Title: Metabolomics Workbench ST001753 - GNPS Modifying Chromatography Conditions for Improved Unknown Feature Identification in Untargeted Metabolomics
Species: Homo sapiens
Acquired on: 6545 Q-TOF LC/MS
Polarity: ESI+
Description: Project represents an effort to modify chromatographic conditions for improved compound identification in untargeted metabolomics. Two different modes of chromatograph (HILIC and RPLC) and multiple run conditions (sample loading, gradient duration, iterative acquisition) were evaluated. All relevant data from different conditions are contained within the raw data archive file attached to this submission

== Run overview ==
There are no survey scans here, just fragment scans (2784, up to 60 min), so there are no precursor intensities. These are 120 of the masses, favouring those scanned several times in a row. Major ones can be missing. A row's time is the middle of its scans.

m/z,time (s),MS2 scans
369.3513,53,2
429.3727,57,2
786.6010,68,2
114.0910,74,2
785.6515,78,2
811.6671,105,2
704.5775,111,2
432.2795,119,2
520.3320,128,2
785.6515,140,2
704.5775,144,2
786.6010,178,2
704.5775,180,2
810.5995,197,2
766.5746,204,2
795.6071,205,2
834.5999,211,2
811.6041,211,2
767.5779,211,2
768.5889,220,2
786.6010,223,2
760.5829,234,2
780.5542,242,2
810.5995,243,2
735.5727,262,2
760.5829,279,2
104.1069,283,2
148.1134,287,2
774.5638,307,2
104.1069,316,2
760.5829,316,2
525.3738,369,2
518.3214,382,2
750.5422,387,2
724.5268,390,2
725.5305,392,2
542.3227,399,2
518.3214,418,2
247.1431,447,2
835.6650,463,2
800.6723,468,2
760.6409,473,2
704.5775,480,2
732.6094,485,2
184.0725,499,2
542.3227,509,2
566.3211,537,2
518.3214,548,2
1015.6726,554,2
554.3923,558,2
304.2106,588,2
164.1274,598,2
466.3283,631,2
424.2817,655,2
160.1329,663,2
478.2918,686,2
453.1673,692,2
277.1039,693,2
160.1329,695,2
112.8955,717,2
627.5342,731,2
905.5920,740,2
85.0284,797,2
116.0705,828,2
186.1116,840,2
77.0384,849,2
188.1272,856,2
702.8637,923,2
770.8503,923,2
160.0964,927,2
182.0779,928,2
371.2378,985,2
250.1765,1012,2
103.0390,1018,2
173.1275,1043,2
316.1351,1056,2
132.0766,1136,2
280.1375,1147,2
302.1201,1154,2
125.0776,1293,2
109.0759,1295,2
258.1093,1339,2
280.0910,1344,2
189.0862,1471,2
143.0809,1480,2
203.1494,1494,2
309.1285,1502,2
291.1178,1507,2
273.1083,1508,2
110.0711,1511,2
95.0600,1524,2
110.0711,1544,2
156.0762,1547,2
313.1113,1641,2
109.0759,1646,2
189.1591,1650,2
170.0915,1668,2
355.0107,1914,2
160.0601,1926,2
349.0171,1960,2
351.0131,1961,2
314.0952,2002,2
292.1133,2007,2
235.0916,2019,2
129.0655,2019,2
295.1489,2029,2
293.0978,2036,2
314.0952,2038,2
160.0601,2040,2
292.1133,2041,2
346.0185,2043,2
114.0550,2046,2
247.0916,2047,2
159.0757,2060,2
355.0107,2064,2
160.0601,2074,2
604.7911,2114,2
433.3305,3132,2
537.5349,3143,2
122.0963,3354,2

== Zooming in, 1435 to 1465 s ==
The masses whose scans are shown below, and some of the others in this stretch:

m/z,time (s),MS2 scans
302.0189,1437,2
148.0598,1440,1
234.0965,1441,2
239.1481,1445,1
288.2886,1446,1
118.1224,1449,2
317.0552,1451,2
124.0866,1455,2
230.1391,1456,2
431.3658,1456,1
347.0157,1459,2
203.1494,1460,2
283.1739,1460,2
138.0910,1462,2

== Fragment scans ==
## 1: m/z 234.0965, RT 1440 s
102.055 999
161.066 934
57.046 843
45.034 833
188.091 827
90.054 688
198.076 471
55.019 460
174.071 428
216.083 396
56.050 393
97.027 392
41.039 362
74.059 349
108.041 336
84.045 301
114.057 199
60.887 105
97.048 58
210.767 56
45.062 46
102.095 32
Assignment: Ion C9H16NO6+, likely [M+H]+ of C9H15NO6; structure open.
Peaks:
41.039 = C3H5+
45.034 = C2H5O+
56.050 = C3H6N+
74.059 = C3H8NO+
84.045 = C4H6NO+
90.054 = C3H8NO2+
102.055 = C4H8NO2+
188.091 = C8H14NO4+
198.076 = C9H12NO4+
Ranked candidates for C9H15NO6 [M+H]+:
3-[bis(2-carboxyethyl)amino]propanoic acid, O=C(O)CCN(CCC(=O)O)CCC(=O)O (0.15)
2-[(2-carboxyethylamino)methyl]-2-ethylpropanedioic acid, CCC(CNCCC(=O)O)(C(=O)O)C(=O)O (0.04)
none of these (0.81)

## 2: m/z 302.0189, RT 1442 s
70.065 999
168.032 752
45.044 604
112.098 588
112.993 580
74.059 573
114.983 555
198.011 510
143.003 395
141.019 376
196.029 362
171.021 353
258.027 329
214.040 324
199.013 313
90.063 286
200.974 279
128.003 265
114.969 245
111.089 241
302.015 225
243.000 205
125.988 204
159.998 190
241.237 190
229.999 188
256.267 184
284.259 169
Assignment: Losses from the precursor: C6H8O6 to 125.988. By mass alone: 141.019 C6H5O4+, 74.059 C3H8NO+, 70.065 C4H8N+. No confident formula. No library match.

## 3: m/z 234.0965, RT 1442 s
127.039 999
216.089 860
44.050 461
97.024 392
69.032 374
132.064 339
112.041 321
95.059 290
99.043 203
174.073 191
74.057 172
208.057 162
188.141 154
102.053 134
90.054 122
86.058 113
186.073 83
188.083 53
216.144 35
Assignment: Best ion formula, uncertain: C9H16NO6+.

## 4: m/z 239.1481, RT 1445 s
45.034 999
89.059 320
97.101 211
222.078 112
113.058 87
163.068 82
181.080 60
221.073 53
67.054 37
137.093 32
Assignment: [M+H]+ of C10H22O6; probably pentaethylene glycol, OCCOCCOCCOCCOCCO or a near isomer. Likely class: Organooxygen compounds.
Peaks:
45.034 = C2H5O+
89.059 = C4H9O2+
97.101 = C7H13+
Ranked candidates for C10H22O6 [M+H]+:
pentaethylene glycol, OCCOCCOCCOCCOCCO (0.39)
none of these (0.61)

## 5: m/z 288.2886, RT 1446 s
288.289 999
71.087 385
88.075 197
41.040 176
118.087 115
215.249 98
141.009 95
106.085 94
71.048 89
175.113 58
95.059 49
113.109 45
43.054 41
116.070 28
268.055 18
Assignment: Best ion formula, uncertain: C17H38NO2+.

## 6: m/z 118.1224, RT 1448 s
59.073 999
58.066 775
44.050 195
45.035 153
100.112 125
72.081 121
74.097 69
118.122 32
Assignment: Likely N,N-Diethylethanolamine, CCN(CC)CCO (C6H15NO, [M+H]+). Likely class: Organonitrogen compounds.
Peaks:
44.050 = C2H6N+
58.066 = C3H8N+
72.081 = C4H10N+
74.097 = C4H12N+
100.112 = C6H14N+
118.122 = C6H16NO+ precursor
Ranked candidates for C6H15NO [M+H]+:
N,N-Diethylethanolamine, CCN(CC)CCO (0.80)
none of these (0.20)

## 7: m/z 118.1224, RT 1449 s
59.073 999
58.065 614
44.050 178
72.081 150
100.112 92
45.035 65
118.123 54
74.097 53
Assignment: Likely N,N-Diethylethanolamine, CCN(CC)CCO (C6H15NO, [M+H]+). Likely class: Organonitrogen compounds.
Peaks:
44.050 = C2H6N+
58.065 = C3H8N+
72.081 = C4H10N+
74.097 = C4H12N+
100.112 = C6H14N+
118.123 = C6H16NO+ precursor
Ranked candidates for C6H15NO [M+H]+:
N,N-Diethylethanolamine, CCN(CC)CCO (0.80)
none of these (0.20)

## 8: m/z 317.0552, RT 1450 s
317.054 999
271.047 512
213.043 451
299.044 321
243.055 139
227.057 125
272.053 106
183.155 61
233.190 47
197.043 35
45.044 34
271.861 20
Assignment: Losses from the precursor: H2O to 299.044, C2H2O3 to 243.055. No confident formula. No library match.

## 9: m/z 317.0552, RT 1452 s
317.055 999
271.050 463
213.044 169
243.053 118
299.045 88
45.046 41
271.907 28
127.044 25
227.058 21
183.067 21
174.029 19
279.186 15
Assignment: Losses from the precursor: H2O to 299.045, CH2O2 to 271.050. Tentative formulas, best first: C10H13N4O6S+ 0.14. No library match.

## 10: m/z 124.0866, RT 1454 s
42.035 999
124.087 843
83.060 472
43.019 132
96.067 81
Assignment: Ion formula C6H10N3+; adduct and structure open.
Peaks:
42.035 = C2H4N+
83.060 = C4H7N2+
124.087 = C6H10N3+ precursor

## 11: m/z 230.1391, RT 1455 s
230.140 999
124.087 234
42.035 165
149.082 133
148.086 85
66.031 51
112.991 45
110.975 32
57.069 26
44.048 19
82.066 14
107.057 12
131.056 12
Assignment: Best ion formula, uncertain: C12H16N5+. The call may need more than this one scan.

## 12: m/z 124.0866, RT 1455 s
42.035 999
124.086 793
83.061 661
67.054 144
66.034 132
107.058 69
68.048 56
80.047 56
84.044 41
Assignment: Ion formula C6H10N3+; adduct and structure open.
Peaks:
42.035 = C2H4N+
66.034 = C4H4N+
67.054 = C5H7+
68.048 = C4H6N+
83.061 = C4H7N2+
124.086 = C6H10N3+ precursor

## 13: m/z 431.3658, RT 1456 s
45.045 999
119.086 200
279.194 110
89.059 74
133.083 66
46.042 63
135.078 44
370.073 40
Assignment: By mass alone: 119.086 C9H11+, 89.059 C4H9O2+. No confident formula. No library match.

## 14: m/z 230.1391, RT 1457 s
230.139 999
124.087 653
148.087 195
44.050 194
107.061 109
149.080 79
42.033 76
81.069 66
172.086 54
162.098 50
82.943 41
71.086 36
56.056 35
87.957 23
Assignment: Best ion formula, uncertain: C12H16N5+.
Peaks:
42.033 = C2H4N+
44.050 = C2H6N+
71.086 = C5H11+
81.069 = C6H9+
107.061 = C6H7N2+
124.087 = C6H10N3+
148.087 = C8H10N3+
172.086 = C10H10N3+
230.139 = C12H16N5+ precursor

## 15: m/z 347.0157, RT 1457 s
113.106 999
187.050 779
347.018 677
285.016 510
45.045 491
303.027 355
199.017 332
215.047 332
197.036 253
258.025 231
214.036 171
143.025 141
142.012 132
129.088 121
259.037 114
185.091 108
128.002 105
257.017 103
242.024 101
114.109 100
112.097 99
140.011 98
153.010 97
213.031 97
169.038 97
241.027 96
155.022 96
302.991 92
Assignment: Losses from the precursor: CO2 to 303.027. By mass alone: 142.012 C5H4NO4+, 113.106 C6H13N2+. No confident formula. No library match.

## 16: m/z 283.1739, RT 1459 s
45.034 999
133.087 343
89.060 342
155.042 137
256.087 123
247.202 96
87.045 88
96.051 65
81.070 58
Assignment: By mass alone: 89.060 C4H9O2+, 81.070 C6H9+, 45.034 C2H5O+. No confident formula. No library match.

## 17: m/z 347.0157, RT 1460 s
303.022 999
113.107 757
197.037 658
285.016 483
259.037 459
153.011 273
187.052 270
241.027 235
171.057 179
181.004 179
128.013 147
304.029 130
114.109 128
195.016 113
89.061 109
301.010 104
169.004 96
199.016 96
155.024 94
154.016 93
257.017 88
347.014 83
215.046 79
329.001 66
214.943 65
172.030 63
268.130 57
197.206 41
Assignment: Losses from the precursor: CH2O2 to 301.010. By mass alone: 113.107 C6H13N2+. No confident formula. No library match.

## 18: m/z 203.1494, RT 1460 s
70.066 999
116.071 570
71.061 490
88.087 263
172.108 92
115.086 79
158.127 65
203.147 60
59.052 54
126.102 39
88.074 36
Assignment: Putatively Symmetric dimethylarginine (C8H18N4O2, [M+H]+): N(C)C(=NC)NCCCC(N)C(=O)O Regioisomers cannot be ruled out by MS2.
Peaks:
70.066 = C4H8N+
71.061 = C3H7N2+
88.087 = C3H10N3+
115.086 = C5H11N2O+
116.071 = C5H10NO2+
126.102 = C6H12N3+
158.127 = C7H16N3O+
172.108 = C7H14N3O2+

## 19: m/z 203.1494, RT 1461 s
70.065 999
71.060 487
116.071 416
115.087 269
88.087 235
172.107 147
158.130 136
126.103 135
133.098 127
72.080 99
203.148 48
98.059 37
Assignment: C8H18N4O2, seen as [M+H]+. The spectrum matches Symmetric dimethylarginine, CN=C(NC)NCCCC(N)C(=O)O (MSI level 2). The spectrum does not separate it from N,N-dimethylarginine (CN(C)C(=N)NCCCC(N)C(=O)O).
Peaks:
70.065 = C4H8N+
71.060 = C3H7N2+
72.080 = C4H10N+
88.087 = C3H10N3+
115.087 = C5H11N2O+
116.071 = C5H10NO2+
133.098 = C5H13N2O2+
158.130 = C7H16N3O+
172.107 = C7H14N3O2+
203.148 = C8H19N4O2+ precursor

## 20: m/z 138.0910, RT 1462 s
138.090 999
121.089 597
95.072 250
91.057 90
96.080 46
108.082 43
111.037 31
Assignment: Ion C8H12NO+, likely [M+H]+ of C8H11NO; structure open.
Peaks:
96.080 = C6H10N+
121.089 = C8H11N+•
138.090 = C8H12NO+ precursor
Ranked candidates:
2,4,6-Trimethylpyridine 1-oxide, Cc1cc(C)[n+]([O-])c(C)c1 as [M+H]+ (0.25)
1-hydroxy-2,4,5-trimethylpyridin-1-ium, Cc1cc(C)[n+](O)cc1C as [M]+ (0.13)
1-hydroxy-2,3,6-trimethylpyridin-1-ium, Cc1ccc(C)[n+](O)c1C as [M]+ (0.09)
1-hydroxy-2,3,4-trimethylpyridin-1-ium, Cc1cc[n+](O)c(C)c1C as [M]+ (0.07)
2,3,5-trimethyl-1-oxidopyridin-1-ium, Cc1cc(C)c(C)[n+]([O-])c1 as [M+H]+ (0.04)
none of these (0.42)

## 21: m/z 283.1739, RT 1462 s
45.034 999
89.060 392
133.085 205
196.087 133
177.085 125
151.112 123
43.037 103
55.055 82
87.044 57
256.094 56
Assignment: Best structure, with high confidence: Hexaethylene glycol, OCCOCCOCCOCCOCCOCCO (C12H26O7, [M+H]+). Likely class: Organooxygen compounds.
Peaks:
45.034 = C2H5O+
87.044 = C4H7O2+
89.060 = C4H9O2+
133.085 = C6H13O3+
151.112 = C10H15O+
Ranked candidates for C12H26O7 [M+H]+:
Hexaethylene glycol, OCCOCCOCCOCCOCCOCCO (0.93)
none of these (0.07)

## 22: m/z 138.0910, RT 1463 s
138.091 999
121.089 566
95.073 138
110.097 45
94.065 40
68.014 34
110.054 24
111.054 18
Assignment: Ion C8H12NO+, likely [M+H]+ of C8H11NO; structure open.
Peaks:
68.014 = C3H2NO+
94.065 = C6H8N+
110.097 = C7H12N+
121.089 = C8H11N+•
138.091 = C8H12NO+ precursor
Ranked candidates:
2,4,6-Trimethylpyridine 1-oxide, Cc1cc(C)[n+]([O-])c(C)c1 as [M+H]+ (0.25)
1-hydroxy-2,4,5-trimethylpyridin-1-ium, Cc1cc(C)[n+](O)cc1C as [M]+ (0.13)
1-hydroxy-2,3,6-trimethylpyridin-1-ium, Cc1ccc(C)[n+](O)c1C as [M]+ (0.09)
1-hydroxy-2,3,4-trimethylpyridin-1-ium, Cc1cc[n+](O)c(C)c1C as [M]+ (0.07)
2,3,5-trimethyl-1-oxidopyridin-1-ium, Cc1cc(C)c(C)[n+]([O-])c1 as [M+H]+ (0.04)
none of these (0.42)

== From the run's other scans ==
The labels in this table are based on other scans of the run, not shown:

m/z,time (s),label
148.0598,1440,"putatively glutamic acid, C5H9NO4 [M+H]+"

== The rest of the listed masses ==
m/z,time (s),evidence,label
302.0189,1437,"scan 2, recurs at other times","unlabelled (perhaps background, or a peak's tail)"
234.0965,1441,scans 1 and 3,probably C9H15NO6 [M+H]+
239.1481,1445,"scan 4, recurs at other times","likely pentaethylene glycol or an isomer, C10H22O6 [M+H]+, usually a lab contaminant (perhaps background, or a peak's tail)"
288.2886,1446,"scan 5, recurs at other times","tentatively C17H38NO2+ (perhaps background, or a peak's tail)"
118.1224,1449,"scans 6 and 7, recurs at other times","likely N,N-Diethylethanolamine, C6H15NO [M+H]+, usually a lab contaminant (perhaps background, or a peak's tail)"
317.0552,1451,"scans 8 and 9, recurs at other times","unlabelled (perhaps background, or a peak's tail)"
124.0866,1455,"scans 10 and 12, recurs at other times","C6H10N3+ (perhaps background, or a peak's tail)"
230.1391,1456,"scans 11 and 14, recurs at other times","tentatively C12H16N5+ (perhaps background, or a peak's tail)"
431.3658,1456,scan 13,unlabelled
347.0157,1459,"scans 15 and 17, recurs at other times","unlabelled (perhaps background, or a peak's tail)"
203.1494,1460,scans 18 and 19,"putatively Symmetric dimethylarginine, C8H18N4O2 [M+H]+"
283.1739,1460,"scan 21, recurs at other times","Hexaethylene glycol, C12H26O7 [M+H]+, usually a lab contaminant (perhaps background, or a peak's tail)"
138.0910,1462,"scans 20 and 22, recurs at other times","probably C8H11NO [M+H]+ (perhaps background, or a peak's tail)"